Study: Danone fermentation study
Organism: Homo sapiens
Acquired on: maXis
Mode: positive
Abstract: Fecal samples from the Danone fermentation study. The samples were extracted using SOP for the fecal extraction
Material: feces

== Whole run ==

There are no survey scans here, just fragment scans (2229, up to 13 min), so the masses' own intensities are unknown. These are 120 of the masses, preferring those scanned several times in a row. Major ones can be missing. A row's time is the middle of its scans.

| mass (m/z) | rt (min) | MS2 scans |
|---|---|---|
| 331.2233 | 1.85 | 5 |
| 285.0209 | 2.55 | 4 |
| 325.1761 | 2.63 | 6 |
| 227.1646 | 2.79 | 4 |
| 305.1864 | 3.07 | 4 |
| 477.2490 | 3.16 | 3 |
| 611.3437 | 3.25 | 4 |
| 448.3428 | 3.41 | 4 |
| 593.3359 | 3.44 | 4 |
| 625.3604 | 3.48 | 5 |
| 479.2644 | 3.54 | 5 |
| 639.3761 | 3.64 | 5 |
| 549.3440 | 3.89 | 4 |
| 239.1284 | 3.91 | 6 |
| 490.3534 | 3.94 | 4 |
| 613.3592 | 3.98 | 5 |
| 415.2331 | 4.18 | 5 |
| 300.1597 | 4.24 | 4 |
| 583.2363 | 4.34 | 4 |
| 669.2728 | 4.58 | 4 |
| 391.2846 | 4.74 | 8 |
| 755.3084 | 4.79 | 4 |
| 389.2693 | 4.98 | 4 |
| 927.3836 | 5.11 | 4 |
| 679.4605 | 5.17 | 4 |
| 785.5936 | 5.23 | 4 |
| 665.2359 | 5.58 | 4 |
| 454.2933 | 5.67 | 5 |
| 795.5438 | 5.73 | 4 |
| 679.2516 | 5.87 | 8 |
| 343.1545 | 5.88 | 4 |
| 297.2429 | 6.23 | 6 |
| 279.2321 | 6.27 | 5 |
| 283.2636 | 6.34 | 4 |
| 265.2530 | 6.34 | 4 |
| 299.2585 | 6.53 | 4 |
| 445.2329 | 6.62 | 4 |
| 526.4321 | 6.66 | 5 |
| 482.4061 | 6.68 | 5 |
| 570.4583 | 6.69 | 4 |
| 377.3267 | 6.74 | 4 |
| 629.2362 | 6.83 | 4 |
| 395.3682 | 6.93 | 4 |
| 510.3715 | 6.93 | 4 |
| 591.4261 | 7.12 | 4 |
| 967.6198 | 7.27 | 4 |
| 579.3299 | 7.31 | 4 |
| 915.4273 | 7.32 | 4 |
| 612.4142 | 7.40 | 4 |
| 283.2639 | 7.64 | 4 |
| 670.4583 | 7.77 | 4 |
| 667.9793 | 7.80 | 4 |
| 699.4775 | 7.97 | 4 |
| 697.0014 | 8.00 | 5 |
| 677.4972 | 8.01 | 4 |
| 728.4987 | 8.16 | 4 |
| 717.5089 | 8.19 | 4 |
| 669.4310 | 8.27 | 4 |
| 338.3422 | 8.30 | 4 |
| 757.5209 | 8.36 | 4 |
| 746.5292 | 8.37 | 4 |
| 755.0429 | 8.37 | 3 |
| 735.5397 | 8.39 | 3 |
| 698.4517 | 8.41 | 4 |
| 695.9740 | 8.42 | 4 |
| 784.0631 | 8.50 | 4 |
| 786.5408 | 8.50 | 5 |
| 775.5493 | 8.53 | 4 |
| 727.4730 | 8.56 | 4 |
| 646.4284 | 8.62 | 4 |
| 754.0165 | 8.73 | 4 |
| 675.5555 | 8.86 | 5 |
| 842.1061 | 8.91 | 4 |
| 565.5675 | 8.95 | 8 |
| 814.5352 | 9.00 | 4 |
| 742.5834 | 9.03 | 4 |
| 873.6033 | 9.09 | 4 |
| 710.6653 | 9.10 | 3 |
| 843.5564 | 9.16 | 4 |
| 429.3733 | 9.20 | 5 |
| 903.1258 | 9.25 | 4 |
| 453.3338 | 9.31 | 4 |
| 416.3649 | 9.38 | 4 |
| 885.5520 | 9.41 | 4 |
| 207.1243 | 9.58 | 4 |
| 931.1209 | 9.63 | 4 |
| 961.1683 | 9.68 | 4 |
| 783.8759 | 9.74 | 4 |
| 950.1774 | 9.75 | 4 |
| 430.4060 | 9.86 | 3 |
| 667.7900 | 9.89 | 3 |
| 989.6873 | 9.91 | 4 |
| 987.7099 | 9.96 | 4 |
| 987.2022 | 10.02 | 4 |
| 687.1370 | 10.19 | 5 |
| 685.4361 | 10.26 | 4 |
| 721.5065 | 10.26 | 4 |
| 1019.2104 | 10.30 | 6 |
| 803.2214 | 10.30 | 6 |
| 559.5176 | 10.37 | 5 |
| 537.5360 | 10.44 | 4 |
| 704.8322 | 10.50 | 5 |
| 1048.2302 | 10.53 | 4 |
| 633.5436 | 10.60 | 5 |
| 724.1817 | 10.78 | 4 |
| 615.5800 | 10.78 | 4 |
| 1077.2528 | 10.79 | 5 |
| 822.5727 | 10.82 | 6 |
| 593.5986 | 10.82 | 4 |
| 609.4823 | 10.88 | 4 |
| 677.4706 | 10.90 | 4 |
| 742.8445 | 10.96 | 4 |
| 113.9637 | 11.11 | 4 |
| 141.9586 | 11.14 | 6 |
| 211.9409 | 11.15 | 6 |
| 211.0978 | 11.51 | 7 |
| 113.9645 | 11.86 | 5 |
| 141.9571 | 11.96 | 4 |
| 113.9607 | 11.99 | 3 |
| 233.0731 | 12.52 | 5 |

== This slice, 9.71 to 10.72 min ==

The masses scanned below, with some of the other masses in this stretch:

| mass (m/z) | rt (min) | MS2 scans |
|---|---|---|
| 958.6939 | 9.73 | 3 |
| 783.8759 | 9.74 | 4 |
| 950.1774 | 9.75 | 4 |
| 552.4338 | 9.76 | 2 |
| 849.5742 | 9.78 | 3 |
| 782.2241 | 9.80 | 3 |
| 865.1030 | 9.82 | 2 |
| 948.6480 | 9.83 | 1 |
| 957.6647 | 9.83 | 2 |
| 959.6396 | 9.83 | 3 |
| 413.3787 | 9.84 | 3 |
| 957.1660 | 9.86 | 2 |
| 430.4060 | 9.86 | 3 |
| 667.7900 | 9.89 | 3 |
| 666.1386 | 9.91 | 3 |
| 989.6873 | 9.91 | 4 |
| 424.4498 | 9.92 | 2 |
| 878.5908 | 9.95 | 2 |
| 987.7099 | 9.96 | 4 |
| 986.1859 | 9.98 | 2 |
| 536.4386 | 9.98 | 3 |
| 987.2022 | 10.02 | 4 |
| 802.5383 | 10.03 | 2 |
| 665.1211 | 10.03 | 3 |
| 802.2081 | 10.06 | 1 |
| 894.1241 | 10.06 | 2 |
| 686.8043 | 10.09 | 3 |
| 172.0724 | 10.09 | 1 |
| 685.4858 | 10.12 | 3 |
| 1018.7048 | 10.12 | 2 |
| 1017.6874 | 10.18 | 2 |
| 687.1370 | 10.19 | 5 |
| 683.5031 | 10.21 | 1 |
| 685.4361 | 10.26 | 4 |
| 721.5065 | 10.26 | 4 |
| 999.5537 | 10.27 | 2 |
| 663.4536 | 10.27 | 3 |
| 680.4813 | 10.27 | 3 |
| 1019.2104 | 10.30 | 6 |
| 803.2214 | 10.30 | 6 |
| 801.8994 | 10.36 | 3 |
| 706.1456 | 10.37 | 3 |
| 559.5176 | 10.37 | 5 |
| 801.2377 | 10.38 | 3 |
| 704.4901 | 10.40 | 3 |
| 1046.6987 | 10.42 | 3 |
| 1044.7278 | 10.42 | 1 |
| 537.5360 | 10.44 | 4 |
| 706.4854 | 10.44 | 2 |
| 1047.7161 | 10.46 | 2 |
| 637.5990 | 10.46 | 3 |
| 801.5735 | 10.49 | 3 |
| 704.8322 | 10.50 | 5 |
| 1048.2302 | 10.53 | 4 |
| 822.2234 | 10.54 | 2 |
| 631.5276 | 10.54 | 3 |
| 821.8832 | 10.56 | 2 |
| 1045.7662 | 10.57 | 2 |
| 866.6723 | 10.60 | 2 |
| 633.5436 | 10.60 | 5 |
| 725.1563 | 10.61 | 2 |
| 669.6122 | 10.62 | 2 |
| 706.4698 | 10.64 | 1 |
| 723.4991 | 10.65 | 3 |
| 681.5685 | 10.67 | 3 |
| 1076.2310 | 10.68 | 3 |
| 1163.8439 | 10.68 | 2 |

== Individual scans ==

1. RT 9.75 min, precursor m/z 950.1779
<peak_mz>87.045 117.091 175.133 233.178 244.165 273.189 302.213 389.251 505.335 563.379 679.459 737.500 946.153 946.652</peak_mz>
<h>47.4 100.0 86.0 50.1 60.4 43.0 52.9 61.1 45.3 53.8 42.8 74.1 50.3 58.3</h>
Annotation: By mass alone: 117.091 C6H13O2+, 87.045 C4H7O2+. No confident formula. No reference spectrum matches.

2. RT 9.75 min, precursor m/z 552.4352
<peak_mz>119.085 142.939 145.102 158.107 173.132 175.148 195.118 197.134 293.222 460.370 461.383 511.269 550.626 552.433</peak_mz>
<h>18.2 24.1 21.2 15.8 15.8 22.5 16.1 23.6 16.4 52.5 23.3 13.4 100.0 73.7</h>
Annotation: By mass alone: 145.102 C11H13+. No confident formula. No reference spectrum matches.

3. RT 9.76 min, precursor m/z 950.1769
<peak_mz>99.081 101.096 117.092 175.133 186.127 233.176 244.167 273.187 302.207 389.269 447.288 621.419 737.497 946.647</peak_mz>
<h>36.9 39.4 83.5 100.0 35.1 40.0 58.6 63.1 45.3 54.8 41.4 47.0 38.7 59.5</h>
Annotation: By mass alone: 101.096 C6H13O+, 99.081 C6H11O+. No confident formula. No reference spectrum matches.

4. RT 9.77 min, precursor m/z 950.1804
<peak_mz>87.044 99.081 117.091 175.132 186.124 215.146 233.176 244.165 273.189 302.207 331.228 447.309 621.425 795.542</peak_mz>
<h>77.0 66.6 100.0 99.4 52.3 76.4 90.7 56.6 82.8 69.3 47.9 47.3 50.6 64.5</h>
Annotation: By mass alone: 117.091 C6H13O2+, 87.044 C4H7O2+. No confident formula. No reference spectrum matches.

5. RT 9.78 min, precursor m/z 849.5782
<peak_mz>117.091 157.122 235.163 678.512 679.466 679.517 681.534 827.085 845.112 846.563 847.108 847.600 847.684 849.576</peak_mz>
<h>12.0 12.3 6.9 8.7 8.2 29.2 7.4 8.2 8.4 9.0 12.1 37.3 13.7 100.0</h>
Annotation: By mass alone: 117.091 C6H13O2+. No confident formula. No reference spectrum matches.

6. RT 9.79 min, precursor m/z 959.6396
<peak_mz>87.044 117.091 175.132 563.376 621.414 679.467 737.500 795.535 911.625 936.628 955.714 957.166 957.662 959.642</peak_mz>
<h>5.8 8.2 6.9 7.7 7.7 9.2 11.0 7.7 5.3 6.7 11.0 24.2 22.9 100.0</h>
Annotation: By mass alone: 87.044 C4H7O2+. No confident formula. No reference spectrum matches.

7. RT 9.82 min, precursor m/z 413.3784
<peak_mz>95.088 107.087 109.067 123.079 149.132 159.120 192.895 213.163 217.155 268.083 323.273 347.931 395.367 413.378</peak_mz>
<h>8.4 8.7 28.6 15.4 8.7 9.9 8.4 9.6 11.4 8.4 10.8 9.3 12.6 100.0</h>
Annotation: Composition C29H49O+; not identified further.

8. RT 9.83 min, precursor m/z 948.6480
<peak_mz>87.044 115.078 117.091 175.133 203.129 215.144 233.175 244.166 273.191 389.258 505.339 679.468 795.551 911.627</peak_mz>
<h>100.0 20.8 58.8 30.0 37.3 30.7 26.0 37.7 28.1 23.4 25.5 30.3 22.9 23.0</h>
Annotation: By mass alone: 87.044 C4H7O2+. No confident formula. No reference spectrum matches.

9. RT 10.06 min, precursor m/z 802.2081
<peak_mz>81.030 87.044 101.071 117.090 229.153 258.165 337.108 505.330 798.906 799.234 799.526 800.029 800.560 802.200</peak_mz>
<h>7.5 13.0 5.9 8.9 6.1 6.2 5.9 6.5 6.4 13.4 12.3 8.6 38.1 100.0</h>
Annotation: By mass alone: 101.071 C4H9N2O+, 87.044 C4H7O2+. No confident formula. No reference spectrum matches.

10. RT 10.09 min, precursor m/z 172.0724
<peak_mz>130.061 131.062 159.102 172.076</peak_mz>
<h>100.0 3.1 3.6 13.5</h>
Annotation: Tentative composition C6H10N3O3+. Estimated probability 0.74.
Peak assignments: 130.061 = C4H8N3O2+ loss of C2H2O

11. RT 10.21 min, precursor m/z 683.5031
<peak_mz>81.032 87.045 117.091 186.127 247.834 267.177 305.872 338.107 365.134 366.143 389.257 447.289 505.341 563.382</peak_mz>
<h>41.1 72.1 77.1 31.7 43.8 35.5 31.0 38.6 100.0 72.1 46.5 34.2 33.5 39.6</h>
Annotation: By mass alone: 117.091 C6H13O2+, 87.045 C4H7O2+. No confident formula. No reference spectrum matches.

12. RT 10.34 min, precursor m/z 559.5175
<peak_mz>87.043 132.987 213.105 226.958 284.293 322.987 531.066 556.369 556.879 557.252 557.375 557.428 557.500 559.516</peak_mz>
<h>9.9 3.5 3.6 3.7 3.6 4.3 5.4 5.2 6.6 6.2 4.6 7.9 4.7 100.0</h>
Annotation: Composition C34H68N2NaO2+; not identified further. This ion alone may not settle the call.

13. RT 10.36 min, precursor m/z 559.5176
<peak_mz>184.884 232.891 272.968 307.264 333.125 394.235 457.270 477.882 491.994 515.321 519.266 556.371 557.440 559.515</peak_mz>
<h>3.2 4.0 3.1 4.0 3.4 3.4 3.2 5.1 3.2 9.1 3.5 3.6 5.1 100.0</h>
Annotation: Composition C34H68N2NaO2+; not identified further. This ion alone may not settle the call.

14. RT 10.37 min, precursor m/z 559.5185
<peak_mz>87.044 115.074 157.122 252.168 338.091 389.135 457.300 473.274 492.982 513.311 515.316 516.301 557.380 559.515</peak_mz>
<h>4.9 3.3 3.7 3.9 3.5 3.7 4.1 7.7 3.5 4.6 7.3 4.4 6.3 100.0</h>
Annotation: Tentative composition C34H68N2NaO2+. This ion alone may not settle the call.

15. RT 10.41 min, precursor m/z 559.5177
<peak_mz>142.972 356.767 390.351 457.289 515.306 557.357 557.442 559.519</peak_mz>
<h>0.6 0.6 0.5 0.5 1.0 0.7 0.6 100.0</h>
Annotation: Composition C34H68N2NaO2+; not identified further. This ion alone may not settle the call.

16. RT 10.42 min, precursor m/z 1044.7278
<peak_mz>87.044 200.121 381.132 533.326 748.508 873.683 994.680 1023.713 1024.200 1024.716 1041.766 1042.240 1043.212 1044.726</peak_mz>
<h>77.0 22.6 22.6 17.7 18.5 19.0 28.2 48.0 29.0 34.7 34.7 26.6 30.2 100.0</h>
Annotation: By mass alone: 87.044 C4H7O2+. No confident formula. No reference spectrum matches.

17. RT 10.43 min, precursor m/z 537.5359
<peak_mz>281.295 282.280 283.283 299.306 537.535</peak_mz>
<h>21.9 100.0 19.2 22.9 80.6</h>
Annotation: Tentatively N-[2-(hexadecanoylamino)ethyl]hexadecanamide, CCCCCCCCCCCCCCCC(=O)NCCNC(=O)CCCCCCCCCCCCCCC or a related isomer (C34H68N2O2, [M+H]+). A better scan would help confirm this. Estimated probability 0.70.
Peak assignments: 281.295 = C18H37N2+; 282.280 = C18H36NO+; 299.306 = C18H39N2O+; 537.535 = precursor

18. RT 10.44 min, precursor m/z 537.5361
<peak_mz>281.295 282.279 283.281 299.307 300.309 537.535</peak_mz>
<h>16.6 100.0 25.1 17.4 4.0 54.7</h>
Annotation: Tentatively N-[2-(hexadecanoylamino)ethyl]hexadecanamide, CCCCCCCCCCCCCCCC(=O)NCCNC(=O)CCCCCCCCCCCCCCC or a related isomer (C34H68N2O2, [M+H]+). Estimated probability 0.68. Likely class: Fatty Acyls.
Peak assignments: 281.295 = C18H37N2+; 282.279 = C18H36NO+; 299.307 = C18H39N2O+; 537.535 = precursor

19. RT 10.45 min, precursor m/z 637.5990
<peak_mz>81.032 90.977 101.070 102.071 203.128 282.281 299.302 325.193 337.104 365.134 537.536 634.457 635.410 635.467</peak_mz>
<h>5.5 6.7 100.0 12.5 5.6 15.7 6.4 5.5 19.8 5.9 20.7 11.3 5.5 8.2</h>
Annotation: Likely inorganic or metal-containing ion. A better scan would help confirm this. Estimated probability 0.77.

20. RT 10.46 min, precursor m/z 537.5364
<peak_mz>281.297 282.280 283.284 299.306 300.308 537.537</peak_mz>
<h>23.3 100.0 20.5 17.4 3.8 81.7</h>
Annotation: Tentatively N-[2-(hexadecanoylamino)ethyl]hexadecanamide, CCCCCCCCCCCCCCCC(=O)NCCNC(=O)CCCCCCCCCCCCCCC or a related isomer (C34H68N2O2, [M+H]+). Estimated probability 0.68. Likely class: Fatty Acyls.
Peak assignments: 282.280 = C18H36NO+; 299.306 = C18H39N2O+; 537.537 = precursor

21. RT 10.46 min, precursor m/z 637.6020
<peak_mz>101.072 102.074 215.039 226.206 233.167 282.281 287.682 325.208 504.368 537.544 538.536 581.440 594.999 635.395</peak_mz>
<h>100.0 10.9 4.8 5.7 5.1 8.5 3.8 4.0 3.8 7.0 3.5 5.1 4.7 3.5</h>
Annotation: Likely inorganic or metal-containing ion. A better scan would help confirm this. Estimated probability 0.78.

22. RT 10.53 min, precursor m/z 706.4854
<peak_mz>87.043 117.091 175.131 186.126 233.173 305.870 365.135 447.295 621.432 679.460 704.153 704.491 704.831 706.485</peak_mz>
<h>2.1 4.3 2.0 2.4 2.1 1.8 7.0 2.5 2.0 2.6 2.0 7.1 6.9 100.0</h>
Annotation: By mass alone: 117.091 C6H13O2+. No confident formula. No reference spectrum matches.

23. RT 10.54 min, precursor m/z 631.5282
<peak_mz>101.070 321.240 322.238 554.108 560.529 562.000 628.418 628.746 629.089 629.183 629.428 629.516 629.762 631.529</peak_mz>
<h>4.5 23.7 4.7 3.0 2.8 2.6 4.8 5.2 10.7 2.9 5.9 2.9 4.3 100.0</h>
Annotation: Tentative composition C38H72NaO5+. A better scan would help confirm this.

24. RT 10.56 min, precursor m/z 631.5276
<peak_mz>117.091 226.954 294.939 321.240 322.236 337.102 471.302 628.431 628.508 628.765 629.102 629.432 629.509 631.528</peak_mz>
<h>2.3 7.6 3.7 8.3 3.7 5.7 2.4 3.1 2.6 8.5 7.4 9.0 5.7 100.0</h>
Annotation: Tentative composition C38H72NaO5+. A better scan would help confirm this.

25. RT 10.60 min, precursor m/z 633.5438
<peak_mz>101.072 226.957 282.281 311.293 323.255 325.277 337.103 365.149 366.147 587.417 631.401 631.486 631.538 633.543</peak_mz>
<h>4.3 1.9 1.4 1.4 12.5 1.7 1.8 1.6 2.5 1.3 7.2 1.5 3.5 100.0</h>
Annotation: Tentative composition C38H74NaO5+. This ion alone may not settle the call.

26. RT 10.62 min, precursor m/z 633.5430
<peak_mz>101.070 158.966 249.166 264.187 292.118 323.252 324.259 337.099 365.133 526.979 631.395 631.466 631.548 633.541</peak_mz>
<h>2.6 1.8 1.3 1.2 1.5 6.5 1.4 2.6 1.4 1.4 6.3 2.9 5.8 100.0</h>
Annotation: Tentative composition C38H74NaO5+. This ion alone may not settle the call.

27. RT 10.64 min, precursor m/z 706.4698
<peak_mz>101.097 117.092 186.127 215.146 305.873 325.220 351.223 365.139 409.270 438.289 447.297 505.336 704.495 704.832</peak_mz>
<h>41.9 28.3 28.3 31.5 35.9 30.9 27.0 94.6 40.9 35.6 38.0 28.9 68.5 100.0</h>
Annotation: By mass alone: 101.097 C6H13O+. No confident formula. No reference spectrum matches.

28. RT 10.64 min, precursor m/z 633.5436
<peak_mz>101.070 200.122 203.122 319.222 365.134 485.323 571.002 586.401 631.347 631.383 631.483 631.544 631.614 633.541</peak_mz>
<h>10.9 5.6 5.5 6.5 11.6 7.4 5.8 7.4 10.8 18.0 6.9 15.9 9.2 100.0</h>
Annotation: Tentative composition C38H74NaO5+. This ion alone may not settle the call.

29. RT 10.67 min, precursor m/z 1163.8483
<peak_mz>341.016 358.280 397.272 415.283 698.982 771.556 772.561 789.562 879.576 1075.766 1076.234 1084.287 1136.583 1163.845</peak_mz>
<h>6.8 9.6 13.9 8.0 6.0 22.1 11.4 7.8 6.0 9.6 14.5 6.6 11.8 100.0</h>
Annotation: Tentative composition C72H116NaO10+.

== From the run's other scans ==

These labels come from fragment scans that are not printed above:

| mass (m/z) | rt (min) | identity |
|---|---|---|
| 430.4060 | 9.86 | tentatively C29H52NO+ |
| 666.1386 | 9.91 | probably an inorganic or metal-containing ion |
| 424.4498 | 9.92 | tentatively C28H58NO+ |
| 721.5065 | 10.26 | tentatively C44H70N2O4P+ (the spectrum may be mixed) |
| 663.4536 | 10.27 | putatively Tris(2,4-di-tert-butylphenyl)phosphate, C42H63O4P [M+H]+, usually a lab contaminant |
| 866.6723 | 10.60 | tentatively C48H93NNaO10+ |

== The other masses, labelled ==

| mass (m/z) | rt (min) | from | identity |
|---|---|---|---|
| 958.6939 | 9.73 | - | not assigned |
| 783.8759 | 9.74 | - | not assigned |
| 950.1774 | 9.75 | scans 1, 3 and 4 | not assigned |
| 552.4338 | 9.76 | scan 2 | not assigned |
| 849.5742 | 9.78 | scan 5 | not assigned |
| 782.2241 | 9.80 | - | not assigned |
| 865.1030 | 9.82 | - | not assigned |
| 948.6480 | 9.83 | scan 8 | not assigned |
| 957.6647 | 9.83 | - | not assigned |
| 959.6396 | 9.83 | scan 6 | not assigned |
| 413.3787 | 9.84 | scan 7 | probably C29H49O+ |
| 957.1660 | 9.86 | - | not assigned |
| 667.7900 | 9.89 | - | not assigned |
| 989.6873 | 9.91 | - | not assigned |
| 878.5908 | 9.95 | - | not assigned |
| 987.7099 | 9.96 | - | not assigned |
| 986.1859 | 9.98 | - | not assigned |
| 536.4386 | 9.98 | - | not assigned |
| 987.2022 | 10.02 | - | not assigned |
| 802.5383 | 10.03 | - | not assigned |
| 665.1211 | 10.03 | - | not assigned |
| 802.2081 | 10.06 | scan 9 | not assigned |
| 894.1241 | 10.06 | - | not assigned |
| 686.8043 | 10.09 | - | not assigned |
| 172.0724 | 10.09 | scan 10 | tentatively C6H10N3O3+ |
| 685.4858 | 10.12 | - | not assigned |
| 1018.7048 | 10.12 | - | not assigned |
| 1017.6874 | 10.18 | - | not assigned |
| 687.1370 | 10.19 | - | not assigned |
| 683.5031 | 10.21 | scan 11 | not assigned |
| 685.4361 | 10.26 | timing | probably [M+Na]+ of the molecule that gives 663.4536 (putatively Tris(2,4-di-tert-butylphenyl)phosphate), usually a lab contaminant |
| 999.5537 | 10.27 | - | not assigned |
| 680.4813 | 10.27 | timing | probably [M+NH4]+ of the molecule that gives 663.4536 (putatively Tris(2,4-di-tert-butylphenyl)phosphate), usually a lab contaminant |
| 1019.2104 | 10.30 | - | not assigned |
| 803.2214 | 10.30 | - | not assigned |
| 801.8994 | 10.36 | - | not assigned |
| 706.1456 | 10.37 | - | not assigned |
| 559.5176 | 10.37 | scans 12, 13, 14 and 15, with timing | probably [M+Na]+ of the molecule that gives 537.5360 (tentatively N-[2-(hexadecanoylamino)ethyl]hexadecanamide or an isomer), usually a lab contaminant |
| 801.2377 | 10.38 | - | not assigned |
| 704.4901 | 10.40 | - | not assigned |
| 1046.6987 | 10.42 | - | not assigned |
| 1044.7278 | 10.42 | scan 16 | not assigned |
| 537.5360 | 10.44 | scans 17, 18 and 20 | tentatively N-[2-(hexadecanoylamino)ethyl]hexadecanamide or an isomer, C34H68N2O2 [M+H]+, usually a lab contaminant |
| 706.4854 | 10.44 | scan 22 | not assigned |
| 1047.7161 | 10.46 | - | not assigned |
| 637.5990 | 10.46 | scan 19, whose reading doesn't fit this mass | not assigned |
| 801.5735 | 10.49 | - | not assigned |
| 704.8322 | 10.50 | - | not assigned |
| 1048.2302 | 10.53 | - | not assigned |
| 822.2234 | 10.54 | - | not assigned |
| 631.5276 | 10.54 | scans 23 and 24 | tentatively C38H72NaO5+ |
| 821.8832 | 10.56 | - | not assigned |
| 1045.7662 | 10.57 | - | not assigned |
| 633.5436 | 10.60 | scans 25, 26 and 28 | tentatively C38H74NaO5+ |
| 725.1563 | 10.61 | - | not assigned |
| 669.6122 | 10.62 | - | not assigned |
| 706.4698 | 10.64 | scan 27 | not assigned |
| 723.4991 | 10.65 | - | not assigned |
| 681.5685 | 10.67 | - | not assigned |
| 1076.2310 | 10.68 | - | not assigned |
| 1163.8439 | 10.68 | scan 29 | tentatively C72H116NaO10+ |

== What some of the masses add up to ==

- At 10.27 min, 3 masses probably come from one molecule, putatively Tris(2,4-di-tert-butylphenyl)phosphate (C42H63O4P), usually a lab contaminant: 663.4536 [M+H]+, 685.4361 [M+Na]+ and 680.4813 [M+NH4]+.
- At 10.44 min, 2 masses probably come from one molecule, tentatively N-[2-(hexadecanoylamino)ethyl]hexadecanamide or an isomer (C34H68N2O2), usually a lab contaminant: 537.5360 [M+H]+ and 559.5176 [M+Na]+.